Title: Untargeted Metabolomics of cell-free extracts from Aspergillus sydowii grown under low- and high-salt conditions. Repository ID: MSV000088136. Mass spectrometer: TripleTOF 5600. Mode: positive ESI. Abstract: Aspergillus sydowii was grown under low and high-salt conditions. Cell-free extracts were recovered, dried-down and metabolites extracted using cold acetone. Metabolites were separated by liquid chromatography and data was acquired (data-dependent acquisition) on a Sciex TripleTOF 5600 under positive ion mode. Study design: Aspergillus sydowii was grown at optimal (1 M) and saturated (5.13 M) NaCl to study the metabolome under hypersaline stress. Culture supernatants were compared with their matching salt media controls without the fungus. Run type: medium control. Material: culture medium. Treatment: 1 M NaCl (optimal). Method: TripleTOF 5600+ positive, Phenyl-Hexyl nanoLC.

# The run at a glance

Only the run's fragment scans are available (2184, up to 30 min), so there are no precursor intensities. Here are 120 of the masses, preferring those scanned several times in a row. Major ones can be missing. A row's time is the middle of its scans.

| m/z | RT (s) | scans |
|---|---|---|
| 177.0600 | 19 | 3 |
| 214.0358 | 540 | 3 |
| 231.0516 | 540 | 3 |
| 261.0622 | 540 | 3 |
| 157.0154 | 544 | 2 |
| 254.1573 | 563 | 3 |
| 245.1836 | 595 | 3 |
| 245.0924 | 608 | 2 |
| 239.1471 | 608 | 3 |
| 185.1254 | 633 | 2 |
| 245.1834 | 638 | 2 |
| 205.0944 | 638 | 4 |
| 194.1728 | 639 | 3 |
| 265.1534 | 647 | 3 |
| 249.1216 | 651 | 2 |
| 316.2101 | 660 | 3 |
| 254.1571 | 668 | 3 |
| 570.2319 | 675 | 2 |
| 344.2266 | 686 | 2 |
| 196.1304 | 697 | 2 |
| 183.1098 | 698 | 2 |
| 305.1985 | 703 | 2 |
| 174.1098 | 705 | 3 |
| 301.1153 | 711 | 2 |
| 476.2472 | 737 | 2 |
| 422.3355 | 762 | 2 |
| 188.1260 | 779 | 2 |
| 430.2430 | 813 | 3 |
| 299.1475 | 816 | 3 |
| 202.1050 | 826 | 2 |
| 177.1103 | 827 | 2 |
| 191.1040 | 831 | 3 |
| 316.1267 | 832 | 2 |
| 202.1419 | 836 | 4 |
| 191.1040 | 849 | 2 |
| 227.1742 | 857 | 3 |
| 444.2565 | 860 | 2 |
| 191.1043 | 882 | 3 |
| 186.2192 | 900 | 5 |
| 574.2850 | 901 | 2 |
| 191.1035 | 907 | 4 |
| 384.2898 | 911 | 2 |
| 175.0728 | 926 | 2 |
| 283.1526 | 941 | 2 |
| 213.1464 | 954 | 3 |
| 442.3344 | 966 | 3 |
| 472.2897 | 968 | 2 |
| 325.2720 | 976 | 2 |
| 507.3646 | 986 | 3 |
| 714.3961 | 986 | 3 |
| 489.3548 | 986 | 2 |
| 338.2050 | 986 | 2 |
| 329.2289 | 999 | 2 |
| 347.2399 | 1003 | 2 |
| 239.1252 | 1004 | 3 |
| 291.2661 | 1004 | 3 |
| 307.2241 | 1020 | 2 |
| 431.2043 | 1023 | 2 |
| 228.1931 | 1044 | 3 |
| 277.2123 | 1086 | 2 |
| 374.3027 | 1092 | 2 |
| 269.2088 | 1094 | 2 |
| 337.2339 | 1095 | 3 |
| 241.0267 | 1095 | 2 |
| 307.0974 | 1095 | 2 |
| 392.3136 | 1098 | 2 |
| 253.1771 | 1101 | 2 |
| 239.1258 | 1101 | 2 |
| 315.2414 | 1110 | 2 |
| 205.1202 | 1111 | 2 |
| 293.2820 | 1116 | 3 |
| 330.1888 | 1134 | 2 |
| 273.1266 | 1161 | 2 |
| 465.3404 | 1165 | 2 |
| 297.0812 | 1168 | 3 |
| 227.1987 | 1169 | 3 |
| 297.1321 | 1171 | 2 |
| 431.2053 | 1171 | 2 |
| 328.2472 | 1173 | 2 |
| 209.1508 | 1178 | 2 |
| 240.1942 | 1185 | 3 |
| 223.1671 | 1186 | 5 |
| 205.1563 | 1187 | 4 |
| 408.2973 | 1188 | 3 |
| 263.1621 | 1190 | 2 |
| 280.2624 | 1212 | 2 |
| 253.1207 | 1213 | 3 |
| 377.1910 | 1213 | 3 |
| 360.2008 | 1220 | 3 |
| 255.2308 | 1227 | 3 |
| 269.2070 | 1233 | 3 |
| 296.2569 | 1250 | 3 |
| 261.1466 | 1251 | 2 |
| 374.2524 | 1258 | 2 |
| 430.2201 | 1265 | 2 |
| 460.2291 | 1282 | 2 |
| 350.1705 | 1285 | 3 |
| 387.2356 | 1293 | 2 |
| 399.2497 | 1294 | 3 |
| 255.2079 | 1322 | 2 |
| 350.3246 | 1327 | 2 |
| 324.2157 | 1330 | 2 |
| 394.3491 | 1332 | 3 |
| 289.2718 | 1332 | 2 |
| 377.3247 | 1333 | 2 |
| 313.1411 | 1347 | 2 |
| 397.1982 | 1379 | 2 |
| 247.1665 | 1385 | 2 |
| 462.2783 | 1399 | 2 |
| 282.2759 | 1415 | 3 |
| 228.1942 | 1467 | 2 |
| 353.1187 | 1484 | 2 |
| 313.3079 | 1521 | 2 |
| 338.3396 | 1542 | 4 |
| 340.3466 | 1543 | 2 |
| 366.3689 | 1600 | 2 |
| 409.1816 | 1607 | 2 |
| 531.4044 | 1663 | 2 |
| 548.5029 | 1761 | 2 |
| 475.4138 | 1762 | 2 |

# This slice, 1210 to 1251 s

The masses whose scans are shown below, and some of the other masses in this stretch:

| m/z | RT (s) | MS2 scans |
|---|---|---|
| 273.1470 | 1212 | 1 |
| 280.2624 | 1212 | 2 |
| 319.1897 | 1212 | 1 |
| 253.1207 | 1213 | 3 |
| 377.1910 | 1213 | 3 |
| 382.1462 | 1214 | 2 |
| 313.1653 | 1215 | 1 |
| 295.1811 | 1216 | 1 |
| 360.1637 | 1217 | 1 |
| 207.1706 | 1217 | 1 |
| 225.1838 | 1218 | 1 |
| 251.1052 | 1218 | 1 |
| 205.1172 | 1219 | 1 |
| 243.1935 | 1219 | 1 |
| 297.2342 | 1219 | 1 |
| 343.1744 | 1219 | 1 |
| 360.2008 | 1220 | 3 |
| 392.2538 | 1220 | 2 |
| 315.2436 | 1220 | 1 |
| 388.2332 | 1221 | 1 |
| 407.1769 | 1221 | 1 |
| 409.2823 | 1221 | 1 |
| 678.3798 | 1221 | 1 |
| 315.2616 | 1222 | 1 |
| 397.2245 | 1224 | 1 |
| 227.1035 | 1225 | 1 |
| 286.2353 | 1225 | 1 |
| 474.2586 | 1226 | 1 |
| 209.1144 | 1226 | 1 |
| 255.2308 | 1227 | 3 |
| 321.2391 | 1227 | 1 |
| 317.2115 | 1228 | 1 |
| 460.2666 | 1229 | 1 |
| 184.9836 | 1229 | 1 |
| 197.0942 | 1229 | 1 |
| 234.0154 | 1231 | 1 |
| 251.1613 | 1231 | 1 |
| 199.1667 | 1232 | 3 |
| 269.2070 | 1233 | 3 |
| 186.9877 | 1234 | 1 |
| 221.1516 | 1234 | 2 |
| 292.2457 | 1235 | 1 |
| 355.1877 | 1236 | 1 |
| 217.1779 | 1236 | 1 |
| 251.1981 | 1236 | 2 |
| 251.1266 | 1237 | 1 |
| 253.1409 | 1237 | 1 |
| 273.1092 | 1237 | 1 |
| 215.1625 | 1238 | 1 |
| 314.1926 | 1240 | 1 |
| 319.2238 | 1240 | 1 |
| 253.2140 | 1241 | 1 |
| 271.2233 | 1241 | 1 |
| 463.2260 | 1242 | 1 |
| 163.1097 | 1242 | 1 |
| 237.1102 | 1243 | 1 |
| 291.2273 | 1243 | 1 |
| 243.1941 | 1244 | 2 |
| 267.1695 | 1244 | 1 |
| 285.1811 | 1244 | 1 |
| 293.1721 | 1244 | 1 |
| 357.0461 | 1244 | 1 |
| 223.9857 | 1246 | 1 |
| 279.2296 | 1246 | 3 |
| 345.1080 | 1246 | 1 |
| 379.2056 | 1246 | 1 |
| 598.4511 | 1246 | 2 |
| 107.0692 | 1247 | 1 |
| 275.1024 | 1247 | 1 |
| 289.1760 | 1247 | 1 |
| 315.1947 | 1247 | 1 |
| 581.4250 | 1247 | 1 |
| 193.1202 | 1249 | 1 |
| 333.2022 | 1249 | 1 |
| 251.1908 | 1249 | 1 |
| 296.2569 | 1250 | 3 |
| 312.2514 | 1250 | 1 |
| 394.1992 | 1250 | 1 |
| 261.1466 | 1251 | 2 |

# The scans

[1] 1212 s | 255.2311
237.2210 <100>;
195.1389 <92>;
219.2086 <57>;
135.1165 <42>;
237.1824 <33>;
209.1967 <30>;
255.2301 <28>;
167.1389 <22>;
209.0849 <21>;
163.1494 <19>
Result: Composition C16H31O2+; not identified further.

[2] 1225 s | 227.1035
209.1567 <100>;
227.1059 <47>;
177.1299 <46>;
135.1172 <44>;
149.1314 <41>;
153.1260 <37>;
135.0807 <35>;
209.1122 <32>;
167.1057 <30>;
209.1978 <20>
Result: Formula: undetermined. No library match.

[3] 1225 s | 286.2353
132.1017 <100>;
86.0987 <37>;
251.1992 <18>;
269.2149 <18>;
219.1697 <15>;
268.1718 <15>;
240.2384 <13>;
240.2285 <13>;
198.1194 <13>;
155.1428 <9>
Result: Likely formula C16H31NO3 ([M+H]+, ion C16H32NO3+).
Chance of each structure for C16H31NO3 [M+H]+:
  2-(decanoylamino)hexanoic acid, CCCCCCCCCC(=O)NC(CCCC)C(=O)O 35%
  Leu-C10:0, CCCCCCCCCC(=O)NC(CC(C)C)C(=O)O 7%
  2-(decanoylamino)-3-methylpentanoic acid, CCCCCCCCCC(=O)NC(C(=O)O)C(C)CC (in silico) 4%
  not listed 54%
Fragment ions:
  269.2149 C16H29O3+ (loss of NH3)
  251.1992 C16H27O2+ (loss of H2O + NH3)
  155.1428 C10H19O+
  132.1017 C6H14NO2+

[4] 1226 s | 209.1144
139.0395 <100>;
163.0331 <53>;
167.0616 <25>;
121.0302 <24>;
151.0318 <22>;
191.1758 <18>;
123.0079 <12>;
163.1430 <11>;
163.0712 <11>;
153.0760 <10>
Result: Tentative composition C12H17O3+. This spectrum alone may not be enough to confirm it.

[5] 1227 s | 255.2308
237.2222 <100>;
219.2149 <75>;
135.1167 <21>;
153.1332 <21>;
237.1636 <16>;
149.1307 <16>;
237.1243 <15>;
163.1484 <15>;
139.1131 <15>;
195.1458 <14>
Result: Composition C16H31O2+; not identified further.

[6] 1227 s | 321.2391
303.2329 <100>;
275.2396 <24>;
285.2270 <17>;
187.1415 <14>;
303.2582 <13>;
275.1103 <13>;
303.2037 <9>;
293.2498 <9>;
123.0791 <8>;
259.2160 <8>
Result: Likely formula C20H32O3 ([M+H]+, ion C20H33O3+).
Fragment ions:
  303.2329 C20H31O2+ (loss of H2O)
  293.2498 C19H33O2+ (loss of CO)
  275.2396 C19H31O+ (loss of CH2O2)

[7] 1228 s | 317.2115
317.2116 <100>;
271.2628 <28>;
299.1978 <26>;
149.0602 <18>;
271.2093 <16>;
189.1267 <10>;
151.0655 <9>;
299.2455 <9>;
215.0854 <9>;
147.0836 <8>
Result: Tentative composition C20H29O3+. This scan alone may not settle the call.

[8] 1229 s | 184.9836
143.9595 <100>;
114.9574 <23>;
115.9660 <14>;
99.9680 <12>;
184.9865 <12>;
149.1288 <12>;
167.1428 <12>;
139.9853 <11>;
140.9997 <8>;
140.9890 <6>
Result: Reads as inorganic or metal-containing ion.

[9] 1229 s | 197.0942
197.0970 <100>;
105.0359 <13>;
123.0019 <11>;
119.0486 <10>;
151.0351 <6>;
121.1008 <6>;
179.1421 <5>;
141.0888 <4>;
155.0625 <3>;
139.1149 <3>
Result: Likely formula C14H12O ([M+H]+, ion C14H13O+).

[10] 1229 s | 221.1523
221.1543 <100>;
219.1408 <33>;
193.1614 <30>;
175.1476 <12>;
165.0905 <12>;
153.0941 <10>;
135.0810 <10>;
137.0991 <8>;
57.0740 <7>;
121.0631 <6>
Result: Composition C14H21O2+; not identified further.

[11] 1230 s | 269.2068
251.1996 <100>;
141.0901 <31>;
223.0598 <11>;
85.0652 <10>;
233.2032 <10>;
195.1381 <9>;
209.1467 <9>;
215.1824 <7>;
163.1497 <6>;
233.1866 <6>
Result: Tentative composition C16H29O3+. This scan alone may not settle the call.
Fragment ions:
  251.1996 C16H27O2+ (loss of H2O)
  215.1824 C16H23+ (loss of 3 H2O)
  195.1381 C12H19O2+ (loss of C4H10O)
  163.1497 C12H19+
  141.0901 C8H13O2+
  85.0652 C5H9O+

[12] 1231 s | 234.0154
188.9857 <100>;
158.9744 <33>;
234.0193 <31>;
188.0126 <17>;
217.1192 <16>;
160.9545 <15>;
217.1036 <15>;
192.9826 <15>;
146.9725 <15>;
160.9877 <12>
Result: Reads as inorganic or metal-containing ion. This scan alone may not settle the call.

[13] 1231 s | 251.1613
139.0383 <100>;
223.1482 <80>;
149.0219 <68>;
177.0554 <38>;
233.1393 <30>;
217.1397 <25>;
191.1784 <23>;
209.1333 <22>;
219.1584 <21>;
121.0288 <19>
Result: Formula: undetermined. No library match.

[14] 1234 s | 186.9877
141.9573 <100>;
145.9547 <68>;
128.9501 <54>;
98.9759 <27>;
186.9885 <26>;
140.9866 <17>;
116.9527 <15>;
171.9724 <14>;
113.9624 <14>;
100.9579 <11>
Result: Reads as inorganic or metal-containing ion.

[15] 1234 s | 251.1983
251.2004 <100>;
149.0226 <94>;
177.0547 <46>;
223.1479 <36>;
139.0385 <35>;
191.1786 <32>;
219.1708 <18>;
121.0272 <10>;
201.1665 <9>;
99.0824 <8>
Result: Tentative composition C16H27O2+. This scan alone may not settle the call.

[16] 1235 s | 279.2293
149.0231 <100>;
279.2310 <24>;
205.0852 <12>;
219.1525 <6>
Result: Tentative composition C18H31O2+. Another ion of the same compound would help confirm this. Much of the strong signal is not assigned to this ion.

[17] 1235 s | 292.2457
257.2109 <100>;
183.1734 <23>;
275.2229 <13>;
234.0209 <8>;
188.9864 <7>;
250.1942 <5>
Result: Tentative composition C15H34NO4+. Another ion of the same compound would help confirm this.
Fragment ions:
  275.2229 C15H31O4+ (loss of NH3)
  257.2109 C15H29O3+ (loss of H2O + NH3)
  183.1734 C12H23O+

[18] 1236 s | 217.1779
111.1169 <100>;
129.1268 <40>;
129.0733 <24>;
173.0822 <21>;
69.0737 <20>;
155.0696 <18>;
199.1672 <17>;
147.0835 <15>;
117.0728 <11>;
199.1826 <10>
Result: Tentative composition C12H25O3+. Another ion of the same compound would help confirm this.
Fragment ions:
  129.1268 C8H17O+ (loss of C4H8O2)
  111.1169 C8H15+

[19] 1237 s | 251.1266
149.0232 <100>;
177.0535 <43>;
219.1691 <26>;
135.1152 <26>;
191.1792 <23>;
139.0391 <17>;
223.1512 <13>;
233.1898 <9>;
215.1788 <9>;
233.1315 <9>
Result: Likely formula C14H18O4 ([M+H]+, ion C14H19O4+).
Fragment ions:
  177.0535 C10H9O3+ (loss of C4H10O)
  149.0232 C8H5O3+
  139.0391 C7H7O3+

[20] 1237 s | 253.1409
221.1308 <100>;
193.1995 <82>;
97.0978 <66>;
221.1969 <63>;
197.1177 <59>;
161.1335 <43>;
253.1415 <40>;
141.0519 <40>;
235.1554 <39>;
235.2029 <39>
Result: Formula: undetermined. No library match.

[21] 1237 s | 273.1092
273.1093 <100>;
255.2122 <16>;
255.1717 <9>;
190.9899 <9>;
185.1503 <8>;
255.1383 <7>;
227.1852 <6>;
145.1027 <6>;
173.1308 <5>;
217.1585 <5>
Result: Comes out with scan 19, and the two masses fit one molecule, C14H18O4, as [M+H]+ there and [M+Na]+ here. So this ion is probably C14H18NaO4+.

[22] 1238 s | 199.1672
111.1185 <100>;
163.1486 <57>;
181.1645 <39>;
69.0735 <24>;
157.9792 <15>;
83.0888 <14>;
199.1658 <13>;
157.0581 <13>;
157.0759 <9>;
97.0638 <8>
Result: Composition C12H23O2+; not identified further. This scan alone may not settle the call.
Fragment ions:
  163.1486 C12H19+ (loss of 2 H2O)
  111.1185 C8H15+ (loss of C4H8O2)
  97.0638 C6H9O+

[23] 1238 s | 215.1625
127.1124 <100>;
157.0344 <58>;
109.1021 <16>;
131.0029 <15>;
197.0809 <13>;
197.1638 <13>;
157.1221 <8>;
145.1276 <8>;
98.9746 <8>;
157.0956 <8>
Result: Tentative composition C12H23O3+.
Chance of each structure for C12H22O3 [M+H]+:
  (3-methyloxiran-2-yl)methyl octanoate, CCCCCCCC(=O)OCC1OC1C 16%
  CC(C)C(=O)OCC(C)(C)CC1(C)CO1 6%
  not listed 78%
Fragment ions:
  157.1221 C9H17O2+ (loss of C3H6O)
  127.1124 C8H15O+ (loss of C4H8O2)
  109.1021 C8H13+

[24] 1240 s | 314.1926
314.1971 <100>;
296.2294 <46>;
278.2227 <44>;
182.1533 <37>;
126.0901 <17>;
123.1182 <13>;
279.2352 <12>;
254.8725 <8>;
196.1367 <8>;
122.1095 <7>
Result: Neutral losses: C5H8O4 to 182.1533. Low-mass fragments fit 123.1182 C9H15+. Formula: undetermined. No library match.

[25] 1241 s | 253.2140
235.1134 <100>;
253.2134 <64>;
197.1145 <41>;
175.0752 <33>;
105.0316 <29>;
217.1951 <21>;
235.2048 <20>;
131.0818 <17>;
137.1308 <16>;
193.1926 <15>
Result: Tentative composition C16H29O2+. This scan alone may not settle the call.

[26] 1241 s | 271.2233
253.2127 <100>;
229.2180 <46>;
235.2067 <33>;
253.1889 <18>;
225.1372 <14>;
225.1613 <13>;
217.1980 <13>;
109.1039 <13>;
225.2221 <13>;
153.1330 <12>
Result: Tentative composition C16H31O3+. This scan alone may not settle the call.

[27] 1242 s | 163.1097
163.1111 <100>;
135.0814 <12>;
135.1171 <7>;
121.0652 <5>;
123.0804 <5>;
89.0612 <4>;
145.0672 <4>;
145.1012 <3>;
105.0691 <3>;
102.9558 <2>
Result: Composition C11H15O+; not identified further.
Fragment ions:
  163.1111 C11H15O+ (precursor)
  145.1012 C11H13+ (loss of H2O)
  135.1171 C10H15+ (loss of CO)
  135.0814 C9H11O+ (loss of C2H4)
  123.0804 C8H11O+ (loss of C3H4)
  121.0652 C8H9O+ (loss of C3H6)
  105.0691 C8H9+ (loss of C3H6O)

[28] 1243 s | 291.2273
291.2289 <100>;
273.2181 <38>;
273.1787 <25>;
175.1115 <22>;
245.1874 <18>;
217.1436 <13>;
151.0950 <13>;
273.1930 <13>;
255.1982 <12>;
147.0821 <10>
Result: Neutral losses: H2O to 273.2181, C2H6O to 245.1874. Formula: undetermined. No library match.

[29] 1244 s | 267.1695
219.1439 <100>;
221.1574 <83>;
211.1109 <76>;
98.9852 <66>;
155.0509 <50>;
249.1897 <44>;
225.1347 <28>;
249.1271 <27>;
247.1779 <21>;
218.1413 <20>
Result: Composition C12H28O4P+; not identified further. This scan alone may not settle the call. Much of the strong signal is not assigned to this ion.

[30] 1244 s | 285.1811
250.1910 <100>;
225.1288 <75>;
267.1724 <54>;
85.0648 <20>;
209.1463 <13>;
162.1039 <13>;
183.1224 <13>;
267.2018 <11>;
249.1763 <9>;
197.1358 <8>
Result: Tentative composition C19H25O2+. This scan alone may not settle the call.

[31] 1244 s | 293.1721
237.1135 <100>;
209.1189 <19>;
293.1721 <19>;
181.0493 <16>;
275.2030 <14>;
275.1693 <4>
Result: Likely formula C17H24O4 ([M+H]+, ion C17H25O4+).
Fragment ions:
  237.1135 C13H17O4+ (loss of C4H8)
  209.1189 C12H17O3+ (loss of C5H8O)
  181.0493 C9H9O4+

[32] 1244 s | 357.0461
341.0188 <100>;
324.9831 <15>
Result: Reads as siloxane background ion.

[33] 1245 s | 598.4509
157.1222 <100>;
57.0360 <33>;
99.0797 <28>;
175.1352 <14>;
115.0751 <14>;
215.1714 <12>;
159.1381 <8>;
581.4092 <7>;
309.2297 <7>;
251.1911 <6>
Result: Likely formula C30H60O10 ([M+NH4]+, ion C30H64NO10+).
Chance of each structure for C30H60O10 [M+NH4]+:
  C=CCOCC(C)OCC(C)OCC(C)OCC(C)OCC(C)OCC(C)OCC(C)OCC(C)OCC(C)O (in silico) 8%
  C=CCOC(C)COC(C)COC(C)COC(C)COC(C)COC(C)COC(C)COC(C)COC(C)CO (in silico) 8%
  not listed 84%
Fragment ions:
  309.2297 C15H33O6+
  175.1352 C9H19O3+
  159.1381 C9H19O2+
  157.1222 C9H17O2+
  115.0751 C6H11O2+
  99.0797 C6H11O+

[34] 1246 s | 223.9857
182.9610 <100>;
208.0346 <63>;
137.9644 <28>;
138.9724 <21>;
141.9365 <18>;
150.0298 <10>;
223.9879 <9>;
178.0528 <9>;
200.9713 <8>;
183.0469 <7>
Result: Reads as inorganic or metal-containing ion.

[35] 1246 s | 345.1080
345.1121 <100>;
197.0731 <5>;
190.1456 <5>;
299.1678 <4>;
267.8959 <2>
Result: Tentative composition C20H18NaO4+. Another ion of the same compound would help confirm this.

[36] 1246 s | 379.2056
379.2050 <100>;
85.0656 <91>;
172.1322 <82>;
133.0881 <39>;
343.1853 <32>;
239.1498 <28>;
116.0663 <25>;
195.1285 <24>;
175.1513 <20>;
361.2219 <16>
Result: Neutral losses: 2 H2O to 343.1853. Formula: undetermined. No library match.

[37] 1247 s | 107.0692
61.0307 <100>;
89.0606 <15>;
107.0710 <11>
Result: Composition C4H11O3+; not identified further. This scan alone may not settle the call. Much of the strong signal is not assigned to this ion.

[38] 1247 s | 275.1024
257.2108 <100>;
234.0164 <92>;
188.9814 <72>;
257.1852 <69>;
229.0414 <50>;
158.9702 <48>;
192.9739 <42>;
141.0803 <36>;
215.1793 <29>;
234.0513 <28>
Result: Composition C17H16NaO2+; not identified further. Another ion of the same compound would help confirm this.

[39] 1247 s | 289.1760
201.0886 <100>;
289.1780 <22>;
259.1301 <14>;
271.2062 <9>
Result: Tentative composition C16H26NaO3+. Another ion of the same compound would help confirm this.
Fragment ions:
  289.1780 C16H26NaO3+ (precursor)
  259.1301 C14H20NaO3+ (loss of C2H6)
  201.0886 C11H14NaO2+ (loss of C5H12O)

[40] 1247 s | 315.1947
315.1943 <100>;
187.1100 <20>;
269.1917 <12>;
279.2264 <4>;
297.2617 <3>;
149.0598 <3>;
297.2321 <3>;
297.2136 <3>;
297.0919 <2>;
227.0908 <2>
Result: Composition C20H27O3+; not identified further.

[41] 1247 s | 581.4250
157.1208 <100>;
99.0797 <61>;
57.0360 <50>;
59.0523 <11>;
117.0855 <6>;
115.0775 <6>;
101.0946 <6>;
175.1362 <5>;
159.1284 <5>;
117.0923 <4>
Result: Elutes with scan 33, and together they fit one molecule, C30H60O10, as [M+NH4]+ there and [M+H]+ here. That would make the ion C30H61O10+.

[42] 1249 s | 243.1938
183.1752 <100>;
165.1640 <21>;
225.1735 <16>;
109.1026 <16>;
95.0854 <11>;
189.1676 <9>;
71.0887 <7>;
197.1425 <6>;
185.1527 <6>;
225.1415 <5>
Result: Likely formula C14H26O3 ([M+H]+, ion C14H27O3+).
Fragment ions:
  185.1527 C11H21O2+ (loss of C3H6O)
  183.1752 C12H23O+ (loss of C2H4O2)
  165.1640 C12H21+ (loss of C2H6O3)
  109.1026 C8H13+
  95.0854 C7H11+

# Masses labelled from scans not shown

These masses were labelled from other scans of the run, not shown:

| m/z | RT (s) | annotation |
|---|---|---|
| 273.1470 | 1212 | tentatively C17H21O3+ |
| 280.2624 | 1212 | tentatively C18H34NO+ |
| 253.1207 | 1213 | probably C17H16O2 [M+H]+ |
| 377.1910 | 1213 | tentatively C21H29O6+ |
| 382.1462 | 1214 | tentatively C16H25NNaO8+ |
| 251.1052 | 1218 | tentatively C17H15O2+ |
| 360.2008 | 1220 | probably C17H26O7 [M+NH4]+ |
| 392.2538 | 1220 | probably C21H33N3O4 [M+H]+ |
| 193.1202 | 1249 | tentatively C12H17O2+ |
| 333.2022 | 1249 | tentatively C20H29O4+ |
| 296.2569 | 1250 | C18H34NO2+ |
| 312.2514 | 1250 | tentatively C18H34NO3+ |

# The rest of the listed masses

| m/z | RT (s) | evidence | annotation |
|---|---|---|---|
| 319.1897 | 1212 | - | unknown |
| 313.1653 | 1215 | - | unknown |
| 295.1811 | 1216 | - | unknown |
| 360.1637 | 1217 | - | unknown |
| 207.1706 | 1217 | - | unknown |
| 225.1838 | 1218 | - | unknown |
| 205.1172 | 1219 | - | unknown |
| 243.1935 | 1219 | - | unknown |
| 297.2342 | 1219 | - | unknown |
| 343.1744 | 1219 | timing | probably [M+H]+ of the molecule that gives 360.2008 (C17H26O7) |
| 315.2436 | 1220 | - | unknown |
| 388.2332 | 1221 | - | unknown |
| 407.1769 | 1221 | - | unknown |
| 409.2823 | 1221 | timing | probably [M+NH4]+ of the molecule that gives 392.2538 (C21H33N3O4) |
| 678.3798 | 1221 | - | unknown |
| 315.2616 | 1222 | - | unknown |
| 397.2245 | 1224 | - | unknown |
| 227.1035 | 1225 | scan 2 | unknown |
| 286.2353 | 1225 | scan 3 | probably C16H31NO3 [M+H]+ |
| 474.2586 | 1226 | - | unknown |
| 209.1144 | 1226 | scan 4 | tentatively C12H17O3+ |
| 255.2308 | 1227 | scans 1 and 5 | probably C16H31O2+ |
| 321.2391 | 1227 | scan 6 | probably C20H32O3 [M+H]+ |
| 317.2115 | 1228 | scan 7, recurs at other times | tentatively C20H29O3+ (perhaps background, or a peak's tail) |
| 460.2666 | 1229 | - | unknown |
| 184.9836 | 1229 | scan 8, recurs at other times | probably an inorganic or metal-containing ion (perhaps background, or a peak's tail) |
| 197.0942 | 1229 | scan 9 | probably C14H12O [M+H]+ |
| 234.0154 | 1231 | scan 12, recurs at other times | probably an inorganic or metal-containing ion (perhaps background, or a peak's tail) |
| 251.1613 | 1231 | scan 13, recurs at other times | unknown (perhaps background, or a peak's tail) |
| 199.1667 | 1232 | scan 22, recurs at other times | probably C12H23O2+ (perhaps background, or a peak's tail) |
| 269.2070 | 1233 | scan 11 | tentatively C16H29O3+ |
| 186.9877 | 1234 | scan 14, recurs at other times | probably an inorganic or metal-containing ion (perhaps background, or a peak's tail) |
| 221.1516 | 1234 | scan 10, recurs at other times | probably C14H21O2+ (perhaps background, or a peak's tail) |
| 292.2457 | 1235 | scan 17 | tentatively C15H34NO4+ |
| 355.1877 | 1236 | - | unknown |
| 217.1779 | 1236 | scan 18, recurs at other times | tentatively C12H25O3+ (perhaps background, or a peak's tail) |
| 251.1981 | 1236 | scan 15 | tentatively C16H27O2+ |
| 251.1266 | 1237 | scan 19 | probably C14H18O4 [M+H]+ |
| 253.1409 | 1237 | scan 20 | unknown |
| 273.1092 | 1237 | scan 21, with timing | probably [M+Na]+ of the molecule that gives 251.1266 (C14H18O4) |
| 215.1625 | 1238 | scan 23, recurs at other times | tentatively C12H23O3+ (perhaps background, or a peak's tail) |
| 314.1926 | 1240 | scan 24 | unknown |
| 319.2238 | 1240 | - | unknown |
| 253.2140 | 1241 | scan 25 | tentatively C16H29O2+ |
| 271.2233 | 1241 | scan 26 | tentatively C16H31O3+ |
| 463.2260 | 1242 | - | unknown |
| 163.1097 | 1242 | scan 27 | C11H15O+ |
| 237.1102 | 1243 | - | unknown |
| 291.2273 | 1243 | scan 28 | unknown |
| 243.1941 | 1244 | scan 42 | probably C14H26O3 [M+H]+ |
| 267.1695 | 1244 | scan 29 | probably C12H28O4P+ (the spectrum may be mixed) |
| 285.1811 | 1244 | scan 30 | tentatively C19H25O2+ |
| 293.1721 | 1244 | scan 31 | probably C17H24O4 [M+H]+ |
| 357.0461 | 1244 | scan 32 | probably a siloxane background ion |
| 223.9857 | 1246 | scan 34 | probably an inorganic or metal-containing ion |
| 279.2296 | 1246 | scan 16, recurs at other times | tentatively C18H31O2+ (the spectrum may be mixed) (perhaps background, or a peak's tail) |
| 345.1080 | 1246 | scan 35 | tentatively C20H18NaO4+ |
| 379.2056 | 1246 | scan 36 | unknown |
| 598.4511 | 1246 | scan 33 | probably C30H60O10 [M+NH4]+ |
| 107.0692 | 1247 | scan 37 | probably C4H11O3+ (the spectrum may be mixed) |
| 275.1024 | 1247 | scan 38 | probably C17H16NaO2+ |
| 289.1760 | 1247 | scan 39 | tentatively C16H26NaO3+ |
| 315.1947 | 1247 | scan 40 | probably C20H27O3+ |
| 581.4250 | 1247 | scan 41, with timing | probably [M+H]+ of the molecule that gives 598.4511 (C30H60O10) |
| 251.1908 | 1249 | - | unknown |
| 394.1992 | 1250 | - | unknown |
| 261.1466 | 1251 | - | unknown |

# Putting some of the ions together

- At 1220 s, 2 masses probably come from one molecule, C17H26O7: 360.2008 [M+NH4]+ and 343.1744 [M+H]+.
- At 1220 s, 2 masses probably come from one molecule, C21H33N3O4: 392.2538 [M+H]+ and 409.2823 [M+NH4]+.
- At 1237 s, 2 masses probably come from one molecule, C14H18O4: 251.1266 [M+H]+ and 273.1092 [M+Na]+.
- At 1246 s, 2 masses probably come from one molecule, C30H60O10: 598.4511 [M+NH4]+ and 581.4250 [M+H]+.